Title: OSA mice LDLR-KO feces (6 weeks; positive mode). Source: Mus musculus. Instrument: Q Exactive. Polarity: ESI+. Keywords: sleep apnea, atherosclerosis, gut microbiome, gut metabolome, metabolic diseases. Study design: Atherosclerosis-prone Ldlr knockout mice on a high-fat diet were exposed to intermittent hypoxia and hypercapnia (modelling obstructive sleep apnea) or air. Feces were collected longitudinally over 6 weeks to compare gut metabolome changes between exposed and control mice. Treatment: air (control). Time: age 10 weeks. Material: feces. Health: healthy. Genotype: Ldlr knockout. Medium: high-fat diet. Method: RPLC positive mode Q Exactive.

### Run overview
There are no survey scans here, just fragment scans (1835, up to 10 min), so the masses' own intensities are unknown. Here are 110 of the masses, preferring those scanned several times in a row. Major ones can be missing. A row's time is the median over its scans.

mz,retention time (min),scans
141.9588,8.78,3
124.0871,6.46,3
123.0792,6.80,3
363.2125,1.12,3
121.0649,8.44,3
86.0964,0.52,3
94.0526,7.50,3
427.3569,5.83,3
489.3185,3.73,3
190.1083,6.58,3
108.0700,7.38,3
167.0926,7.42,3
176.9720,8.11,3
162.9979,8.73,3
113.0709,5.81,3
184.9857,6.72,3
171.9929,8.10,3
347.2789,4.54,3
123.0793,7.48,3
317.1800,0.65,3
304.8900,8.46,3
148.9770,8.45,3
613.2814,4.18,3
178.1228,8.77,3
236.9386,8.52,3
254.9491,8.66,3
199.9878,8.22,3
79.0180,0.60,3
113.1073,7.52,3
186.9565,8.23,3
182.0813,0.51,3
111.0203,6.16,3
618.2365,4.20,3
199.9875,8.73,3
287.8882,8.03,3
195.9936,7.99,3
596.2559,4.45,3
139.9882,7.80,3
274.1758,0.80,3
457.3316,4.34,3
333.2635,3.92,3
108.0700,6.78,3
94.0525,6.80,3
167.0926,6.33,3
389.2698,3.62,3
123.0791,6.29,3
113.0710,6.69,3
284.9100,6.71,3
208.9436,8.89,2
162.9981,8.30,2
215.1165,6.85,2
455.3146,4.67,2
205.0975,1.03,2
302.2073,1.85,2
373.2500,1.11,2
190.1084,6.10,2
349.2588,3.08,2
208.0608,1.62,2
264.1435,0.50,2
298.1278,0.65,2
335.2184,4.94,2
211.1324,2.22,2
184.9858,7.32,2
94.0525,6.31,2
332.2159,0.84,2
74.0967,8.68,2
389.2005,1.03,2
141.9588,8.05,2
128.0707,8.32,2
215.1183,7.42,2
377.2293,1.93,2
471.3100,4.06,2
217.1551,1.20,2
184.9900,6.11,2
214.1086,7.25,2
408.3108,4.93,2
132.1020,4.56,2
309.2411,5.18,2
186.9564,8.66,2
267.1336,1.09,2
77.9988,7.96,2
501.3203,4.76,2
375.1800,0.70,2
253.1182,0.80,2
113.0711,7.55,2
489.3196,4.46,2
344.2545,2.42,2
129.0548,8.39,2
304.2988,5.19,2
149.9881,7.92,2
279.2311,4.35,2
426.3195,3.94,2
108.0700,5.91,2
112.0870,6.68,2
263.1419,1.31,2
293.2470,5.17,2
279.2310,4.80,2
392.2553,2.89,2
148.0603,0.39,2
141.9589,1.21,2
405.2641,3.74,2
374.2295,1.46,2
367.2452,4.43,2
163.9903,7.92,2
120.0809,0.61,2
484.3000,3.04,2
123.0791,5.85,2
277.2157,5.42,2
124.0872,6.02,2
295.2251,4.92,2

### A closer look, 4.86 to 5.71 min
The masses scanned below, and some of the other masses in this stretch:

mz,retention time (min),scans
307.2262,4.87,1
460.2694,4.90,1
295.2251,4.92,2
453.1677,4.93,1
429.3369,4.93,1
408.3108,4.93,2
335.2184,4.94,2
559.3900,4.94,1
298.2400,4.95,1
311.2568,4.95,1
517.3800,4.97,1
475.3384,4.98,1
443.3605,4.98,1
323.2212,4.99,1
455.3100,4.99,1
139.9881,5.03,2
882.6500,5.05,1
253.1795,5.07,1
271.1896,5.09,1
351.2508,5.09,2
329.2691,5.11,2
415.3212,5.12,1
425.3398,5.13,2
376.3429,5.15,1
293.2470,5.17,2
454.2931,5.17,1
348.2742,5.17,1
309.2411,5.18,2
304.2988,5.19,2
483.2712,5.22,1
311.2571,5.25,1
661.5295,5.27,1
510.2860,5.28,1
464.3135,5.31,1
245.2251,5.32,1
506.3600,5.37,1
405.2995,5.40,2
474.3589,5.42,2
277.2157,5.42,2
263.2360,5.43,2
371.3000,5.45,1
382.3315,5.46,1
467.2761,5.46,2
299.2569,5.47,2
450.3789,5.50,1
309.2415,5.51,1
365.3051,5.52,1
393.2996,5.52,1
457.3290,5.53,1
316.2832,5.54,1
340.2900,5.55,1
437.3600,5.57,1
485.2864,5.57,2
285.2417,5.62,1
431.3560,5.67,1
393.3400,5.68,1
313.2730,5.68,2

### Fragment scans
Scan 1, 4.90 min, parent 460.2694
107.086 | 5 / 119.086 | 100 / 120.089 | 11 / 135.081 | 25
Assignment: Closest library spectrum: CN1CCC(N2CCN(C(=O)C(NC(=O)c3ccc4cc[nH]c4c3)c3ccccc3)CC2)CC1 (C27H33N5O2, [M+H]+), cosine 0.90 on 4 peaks; too weak to name it. No confident formula. Small ions: 119.086 C9H11+.

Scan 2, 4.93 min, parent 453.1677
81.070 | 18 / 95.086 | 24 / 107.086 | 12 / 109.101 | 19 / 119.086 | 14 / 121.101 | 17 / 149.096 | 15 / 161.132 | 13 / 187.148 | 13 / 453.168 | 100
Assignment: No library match. No confident formula. Small ions: 121.101 C9H13+, 119.086 C9H11+, 109.101 C8H13+, 107.086 C8H11+, 95.086 C7H11+, 81.070 C6H9+.

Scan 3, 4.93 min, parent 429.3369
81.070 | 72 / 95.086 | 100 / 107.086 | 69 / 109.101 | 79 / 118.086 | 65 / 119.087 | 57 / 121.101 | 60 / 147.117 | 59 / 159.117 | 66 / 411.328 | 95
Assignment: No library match. No confident formula. Losses from the precursor: H2O to 411.328. Small ions: 147.117 C11H15+, 121.101 C9H13+, 118.086 C5H12NO2+, 109.101 C8H13+, 107.086 C8H11+, 95.086 C7H11+, 81.070 C6H9+.

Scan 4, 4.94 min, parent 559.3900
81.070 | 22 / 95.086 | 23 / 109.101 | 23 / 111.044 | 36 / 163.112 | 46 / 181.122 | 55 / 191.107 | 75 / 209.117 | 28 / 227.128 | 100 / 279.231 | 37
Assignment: Ion C30H55O9+, likely [M+H]+ of C30H54O9; structure open. (p = 0.77).
Peak assignments:
- 279.231 C18H31O2+
- 227.128 C12H19O4+
- 209.117 C12H17O3+
- 191.107 C12H15O2+
- 181.122 C11H17O2+
- 163.112 C11H15O+
- 111.044 C6H7O2+
- 109.101 C8H13+
- 95.086 C7H11+
- 81.070 C6H9+

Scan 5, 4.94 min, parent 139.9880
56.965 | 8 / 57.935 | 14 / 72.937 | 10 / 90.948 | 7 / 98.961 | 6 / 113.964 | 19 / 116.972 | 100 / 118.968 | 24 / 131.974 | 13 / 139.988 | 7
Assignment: Reads as inorganic or metal-containing ion. (p = 0.80)

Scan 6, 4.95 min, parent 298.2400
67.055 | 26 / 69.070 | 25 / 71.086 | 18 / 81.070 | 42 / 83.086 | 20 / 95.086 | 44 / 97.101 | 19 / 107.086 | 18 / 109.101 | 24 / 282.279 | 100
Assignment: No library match. No confident formula. Small ions: 109.101 C8H13+, 107.086 C8H11+, 97.101 C7H13+, 95.086 C7H11+, 83.086 C6H11+, 81.070 C6H9+, 71.086 C5H11+, 69.070 C5H9+, 67.055 C5H7+.

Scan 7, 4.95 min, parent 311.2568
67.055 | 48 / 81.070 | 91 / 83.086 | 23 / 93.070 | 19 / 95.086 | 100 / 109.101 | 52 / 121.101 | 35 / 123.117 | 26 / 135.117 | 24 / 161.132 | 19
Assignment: Composition C19H35O3+; not identified further. A better scan would help confirm this. (p = 0.98).
Peak assignments:
- 161.132 C12H17+
- 135.117 C10H15+ loss of C9H20O3
- 123.117 C9H15+ loss of C10H20O3
- 121.101 C9H13+ loss of C10H22O3
- 109.101 C8H13+
- 95.086 C7H11+
- 93.070 C7H9+
- 83.086 C6H11+
- 81.070 C6H9+
- 67.055 C5H7+

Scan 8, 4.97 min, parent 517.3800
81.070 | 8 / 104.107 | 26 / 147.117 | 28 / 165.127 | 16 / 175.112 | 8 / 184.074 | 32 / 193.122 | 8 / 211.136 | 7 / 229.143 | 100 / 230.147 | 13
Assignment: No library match. No confident formula. Small ions: 147.117 C11H15+, 104.107 C5H14NO+, 81.070 C6H9+.

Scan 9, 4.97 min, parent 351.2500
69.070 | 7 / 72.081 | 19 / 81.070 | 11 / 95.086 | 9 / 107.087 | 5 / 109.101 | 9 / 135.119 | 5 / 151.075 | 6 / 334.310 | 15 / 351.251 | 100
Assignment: Composition C21H35O4+; not identified further. A better scan would help confirm this. (p = 0.96).
Structure candidates for C21H34O4 [M+H]+, most likely first:
- 10-Gingerol, CCCCCCCCCC(O)CC(=O)CCc1ccc(O)c(OC)c1: 0.14
- something else: 0.86
Peak assignments:
- 351.251 C21H35O4+ precursor
- 151.075 C9H11O2+
- 109.101 C8H13+
- 107.087 C8H11+
- 95.086 C7H11+
- 81.070 C6H9+
- 69.070 C5H9+

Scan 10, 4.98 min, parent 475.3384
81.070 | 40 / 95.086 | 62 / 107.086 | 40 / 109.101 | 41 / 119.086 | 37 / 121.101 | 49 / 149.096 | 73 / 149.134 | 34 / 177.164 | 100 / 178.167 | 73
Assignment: Best ion formula, uncertain: C29H47O5+. (p = 0.53).
Structure candidates for C29H46O5 [M+H]+, most likely first:
- 16-Desacetylfusidic acid, CC(C)=CCCC(C(=O)O)=C1C(O)CC2(C)C1CC(O)C1C3(C)CCC(O)C(C)C3CCC12C: 0.20
- something else: 0.80
Peak assignments:
- 177.164 C13H21+
- 149.096 C10H13O+
- 121.101 C9H13+
- 119.086 C9H11+
- 109.101 C8H13+
- 107.086 C8H11+
- 95.086 C7H11+
- 81.070 C6H9+

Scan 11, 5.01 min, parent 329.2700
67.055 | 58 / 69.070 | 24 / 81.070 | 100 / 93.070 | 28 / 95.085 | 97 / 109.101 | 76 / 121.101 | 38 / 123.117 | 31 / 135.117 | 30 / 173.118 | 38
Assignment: Ion C19H37O4+, likely [M+H]+ of C19H36O4; structure open. (p = 0.84).
Peak assignments:
- 173.118 C9H17O3+ loss of C10H20O
- 135.117 C10H15+
- 123.117 C9H15+
- 121.101 C9H13+
- 109.101 C8H13+
- 95.085 C7H11+
- 93.070 C7H9+
- 81.070 C6H9+
- 69.070 C5H9+
- 67.055 C5H7+

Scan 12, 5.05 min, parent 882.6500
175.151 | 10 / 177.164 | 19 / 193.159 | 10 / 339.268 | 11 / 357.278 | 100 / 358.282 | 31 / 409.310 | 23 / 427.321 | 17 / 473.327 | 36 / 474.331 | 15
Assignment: Best ion formula, uncertain: C53H88NO9+. (p = 0.54).
Peak assignments:
- 473.327 C29H45O5+
- 427.321 C28H43O3+
- 409.310 C28H41O2+
- 357.278 C24H37O2+
- 339.268 C24H35O+
- 193.159 C13H21O+
- 177.164 C13H21+

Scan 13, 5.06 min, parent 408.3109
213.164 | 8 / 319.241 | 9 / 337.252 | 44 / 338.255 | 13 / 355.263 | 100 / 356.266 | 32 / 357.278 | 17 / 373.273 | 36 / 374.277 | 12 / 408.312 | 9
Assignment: Composition C24H42NO4+; not identified further. (p = 1.00). Likely class: Steroids and steroid derivatives.
Peak assignments:
- 408.312 C24H42NO4+ precursor
- 373.273 C24H37O3+ loss of H2O + NH3
- 355.263 C24H35O2+ loss of 2 H2O + NH3
- 337.252 C24H33O+
- 319.241 C24H31+
- 213.164 C16H21+

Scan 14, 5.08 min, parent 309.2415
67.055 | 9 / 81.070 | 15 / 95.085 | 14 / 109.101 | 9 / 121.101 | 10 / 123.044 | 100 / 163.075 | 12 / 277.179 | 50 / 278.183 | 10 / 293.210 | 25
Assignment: Composition C19H33O3+; not identified further. (p = 0.99).
Peak assignments:
- 293.210 C18H29O3+ loss of CH4
- 163.075 C10H11O2+
- 123.044 C7H7O2+ loss of C12H26O
- 121.101 C9H13+ loss of C10H20O3
- 109.101 C8H13+
- 95.085 C7H11+
- 81.070 C6H9+
- 67.055 C5H7+

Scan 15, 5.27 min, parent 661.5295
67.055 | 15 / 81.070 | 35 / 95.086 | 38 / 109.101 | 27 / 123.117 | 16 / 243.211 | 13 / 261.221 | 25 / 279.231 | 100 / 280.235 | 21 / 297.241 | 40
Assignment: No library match. No confident formula. Small ions: 123.117 C9H15+, 109.101 C8H13+, 95.086 C7H11+, 81.070 C6H9+, 67.055 C5H7+.

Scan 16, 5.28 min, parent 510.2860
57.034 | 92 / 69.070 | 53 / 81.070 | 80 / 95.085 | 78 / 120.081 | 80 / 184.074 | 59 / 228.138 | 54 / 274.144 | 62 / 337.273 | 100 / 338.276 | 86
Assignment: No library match. Candidate ion formulas, none certain: C23H45NO9P+, score 0.17; C28H41NNaO6+, score 0.08. Small ions: 120.081 C8H10N+, 95.085 C7H11+, 81.070 C6H9+, 69.070 C5H9+, 57.034 C3H5O+.

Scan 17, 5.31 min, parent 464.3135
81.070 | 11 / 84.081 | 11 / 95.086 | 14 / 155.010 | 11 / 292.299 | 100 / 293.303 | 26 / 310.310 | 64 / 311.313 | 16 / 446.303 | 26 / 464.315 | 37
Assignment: Ion C23H47NO6P+, likely [M+H]+ of C23H46NO6P; structure open. (p = 0.97). Likely class: Glycerophospholipids.
Structure candidates for C23H46NO6P [M+H]+, most likely first:
- CCCCCC=CCC=CCCCCCCCCNCCOP(=O)(O)OCC(O)CO (in silico): 0.13
- something else: 0.87
Peak assignments:
- 464.315 C23H47NO6P+ precursor
- 446.303 C23H45NO5P+ loss of H2O
- 310.310 C20H40NO+ loss of C3H7O5P
- 292.299 C20H38N+ loss of C3H9O6P
- 155.010 C3H8O5P+
- 95.086 C7H11+
- 84.081 C5H10N+
- 81.070 C6H9+

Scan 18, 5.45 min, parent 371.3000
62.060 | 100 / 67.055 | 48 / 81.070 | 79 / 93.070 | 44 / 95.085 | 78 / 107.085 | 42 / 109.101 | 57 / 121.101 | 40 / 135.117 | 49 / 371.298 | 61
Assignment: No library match. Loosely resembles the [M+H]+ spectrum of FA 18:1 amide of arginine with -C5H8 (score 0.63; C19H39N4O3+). Candidate ion formulas, none certain: C19H39N4O3+, score 0.16. Small ions: 135.117 C10H15+, 121.101 C9H13+, 109.101 C8H13+, 107.085 C8H11+, 95.085 C7H11+, 93.070 C7H9+, 81.070 C6H9+, 67.055 C5H7+, 62.060 C2H8NO+.

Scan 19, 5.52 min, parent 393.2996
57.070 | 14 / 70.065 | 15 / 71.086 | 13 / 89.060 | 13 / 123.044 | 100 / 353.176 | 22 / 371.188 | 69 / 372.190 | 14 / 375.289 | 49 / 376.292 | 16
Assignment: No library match. No confident formula. Losses from the precursor: H2O to 375.289. Small ions: 89.060 C4H9O2+, 71.086 C5H11+, 70.065 C4H8N+, 57.070 C4H9+.

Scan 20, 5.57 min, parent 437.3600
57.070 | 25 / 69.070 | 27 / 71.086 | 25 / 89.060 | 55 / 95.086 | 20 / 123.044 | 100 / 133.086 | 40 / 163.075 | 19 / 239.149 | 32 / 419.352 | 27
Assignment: Best ion formula, uncertain: C27H49O4+. Another ion of the same compound would help confirm this. (p = 0.55).
Peak assignments:
- 419.352 C27H47O3+ loss of H2O
- 163.075 C10H11O2+
- 123.044 C7H7O2+
- 95.086 C7H11+
- 71.086 C5H11+
- 69.070 C5H9+
- 57.070 C4H9+

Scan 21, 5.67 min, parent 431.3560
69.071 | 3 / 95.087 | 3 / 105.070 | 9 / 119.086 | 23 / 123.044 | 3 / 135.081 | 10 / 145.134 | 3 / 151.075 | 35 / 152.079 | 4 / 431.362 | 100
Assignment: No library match. Candidate ion formulas, none certain: C25H51O3S+, score 0.21. Small ions: 119.086 C9H11+, 105.070 C8H9+, 95.087 C7H11+, 69.071 C5H9+.

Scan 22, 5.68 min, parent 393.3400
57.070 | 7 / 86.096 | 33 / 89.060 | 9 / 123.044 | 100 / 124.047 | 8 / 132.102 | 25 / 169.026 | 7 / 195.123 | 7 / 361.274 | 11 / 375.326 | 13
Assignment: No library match. No confident formula. Small ions: 89.060 C4H9O2+, 86.096 C5H12N+, 57.070 C4H9+.

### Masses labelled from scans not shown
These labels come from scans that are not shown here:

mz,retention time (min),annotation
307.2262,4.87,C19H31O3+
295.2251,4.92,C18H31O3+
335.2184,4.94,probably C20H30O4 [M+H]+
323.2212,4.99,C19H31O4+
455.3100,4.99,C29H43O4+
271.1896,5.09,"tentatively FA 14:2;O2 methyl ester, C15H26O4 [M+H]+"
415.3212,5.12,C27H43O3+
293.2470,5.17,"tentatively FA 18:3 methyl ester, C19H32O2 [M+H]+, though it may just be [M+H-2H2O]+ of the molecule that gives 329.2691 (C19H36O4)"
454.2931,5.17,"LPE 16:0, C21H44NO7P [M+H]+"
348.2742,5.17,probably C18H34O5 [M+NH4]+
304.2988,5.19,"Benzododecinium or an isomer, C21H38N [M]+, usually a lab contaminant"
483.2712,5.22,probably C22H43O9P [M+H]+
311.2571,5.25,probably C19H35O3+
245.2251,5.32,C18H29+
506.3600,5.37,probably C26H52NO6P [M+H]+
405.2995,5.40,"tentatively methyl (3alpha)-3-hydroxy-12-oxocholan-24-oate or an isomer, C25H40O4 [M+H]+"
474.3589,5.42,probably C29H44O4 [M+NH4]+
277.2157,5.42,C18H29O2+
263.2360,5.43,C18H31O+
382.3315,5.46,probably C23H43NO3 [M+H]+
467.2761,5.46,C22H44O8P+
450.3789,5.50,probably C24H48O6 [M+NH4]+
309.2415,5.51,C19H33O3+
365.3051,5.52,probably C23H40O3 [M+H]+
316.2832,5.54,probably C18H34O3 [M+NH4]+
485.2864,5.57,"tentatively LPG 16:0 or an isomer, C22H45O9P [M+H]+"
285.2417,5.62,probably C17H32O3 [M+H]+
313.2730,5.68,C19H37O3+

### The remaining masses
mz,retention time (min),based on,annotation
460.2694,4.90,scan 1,unknown
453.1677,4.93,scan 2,unknown
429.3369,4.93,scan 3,unknown
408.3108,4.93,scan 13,C24H42NO4+
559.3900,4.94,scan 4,probably C30H54O9 [M+H]+
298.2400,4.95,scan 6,unknown
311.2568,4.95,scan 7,probably C19H35O3+
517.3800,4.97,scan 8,unknown
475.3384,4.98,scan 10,tentatively C29H47O5+
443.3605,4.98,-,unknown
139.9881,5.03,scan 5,probably an inorganic or metal-containing ion
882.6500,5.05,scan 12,tentatively C53H88NO9+
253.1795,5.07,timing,probably [M+H-H2O]+ of the molecule that gives 271.1896 (tentatively FA 14:2;O2 methyl ester)
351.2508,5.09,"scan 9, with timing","probably C21H35O4+, though it may just be [M+Na]+ of the molecule that gives 329.2691 (C19H36O4)"
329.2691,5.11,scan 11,probably C19H36O4 [M+H]+
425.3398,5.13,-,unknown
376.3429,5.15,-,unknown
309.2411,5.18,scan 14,C19H33O3+
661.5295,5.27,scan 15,unknown
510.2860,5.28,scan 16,unknown
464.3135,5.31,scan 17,probably C23H46NO6P [M+H]+
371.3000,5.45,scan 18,unknown
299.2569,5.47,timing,probably [M+H]+ of the molecule that gives 316.2832 (C18H34O3)
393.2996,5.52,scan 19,unknown
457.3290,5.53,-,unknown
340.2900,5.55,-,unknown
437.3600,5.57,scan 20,tentatively C27H49O4+
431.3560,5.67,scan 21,unknown
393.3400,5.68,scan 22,unknown

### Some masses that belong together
- At 5.09 min, 2 masses probably come from one molecule, tentatively FA 14:2;O2 methyl ester (C15H26O4): 271.1896 [M+H]+ and 253.1795 [M+H-H2O]+.
- At 5.54 min, 2 masses probably come from one molecule, C18H34O3: 316.2832 [M+NH4]+ and 299.2569 [M+H]+.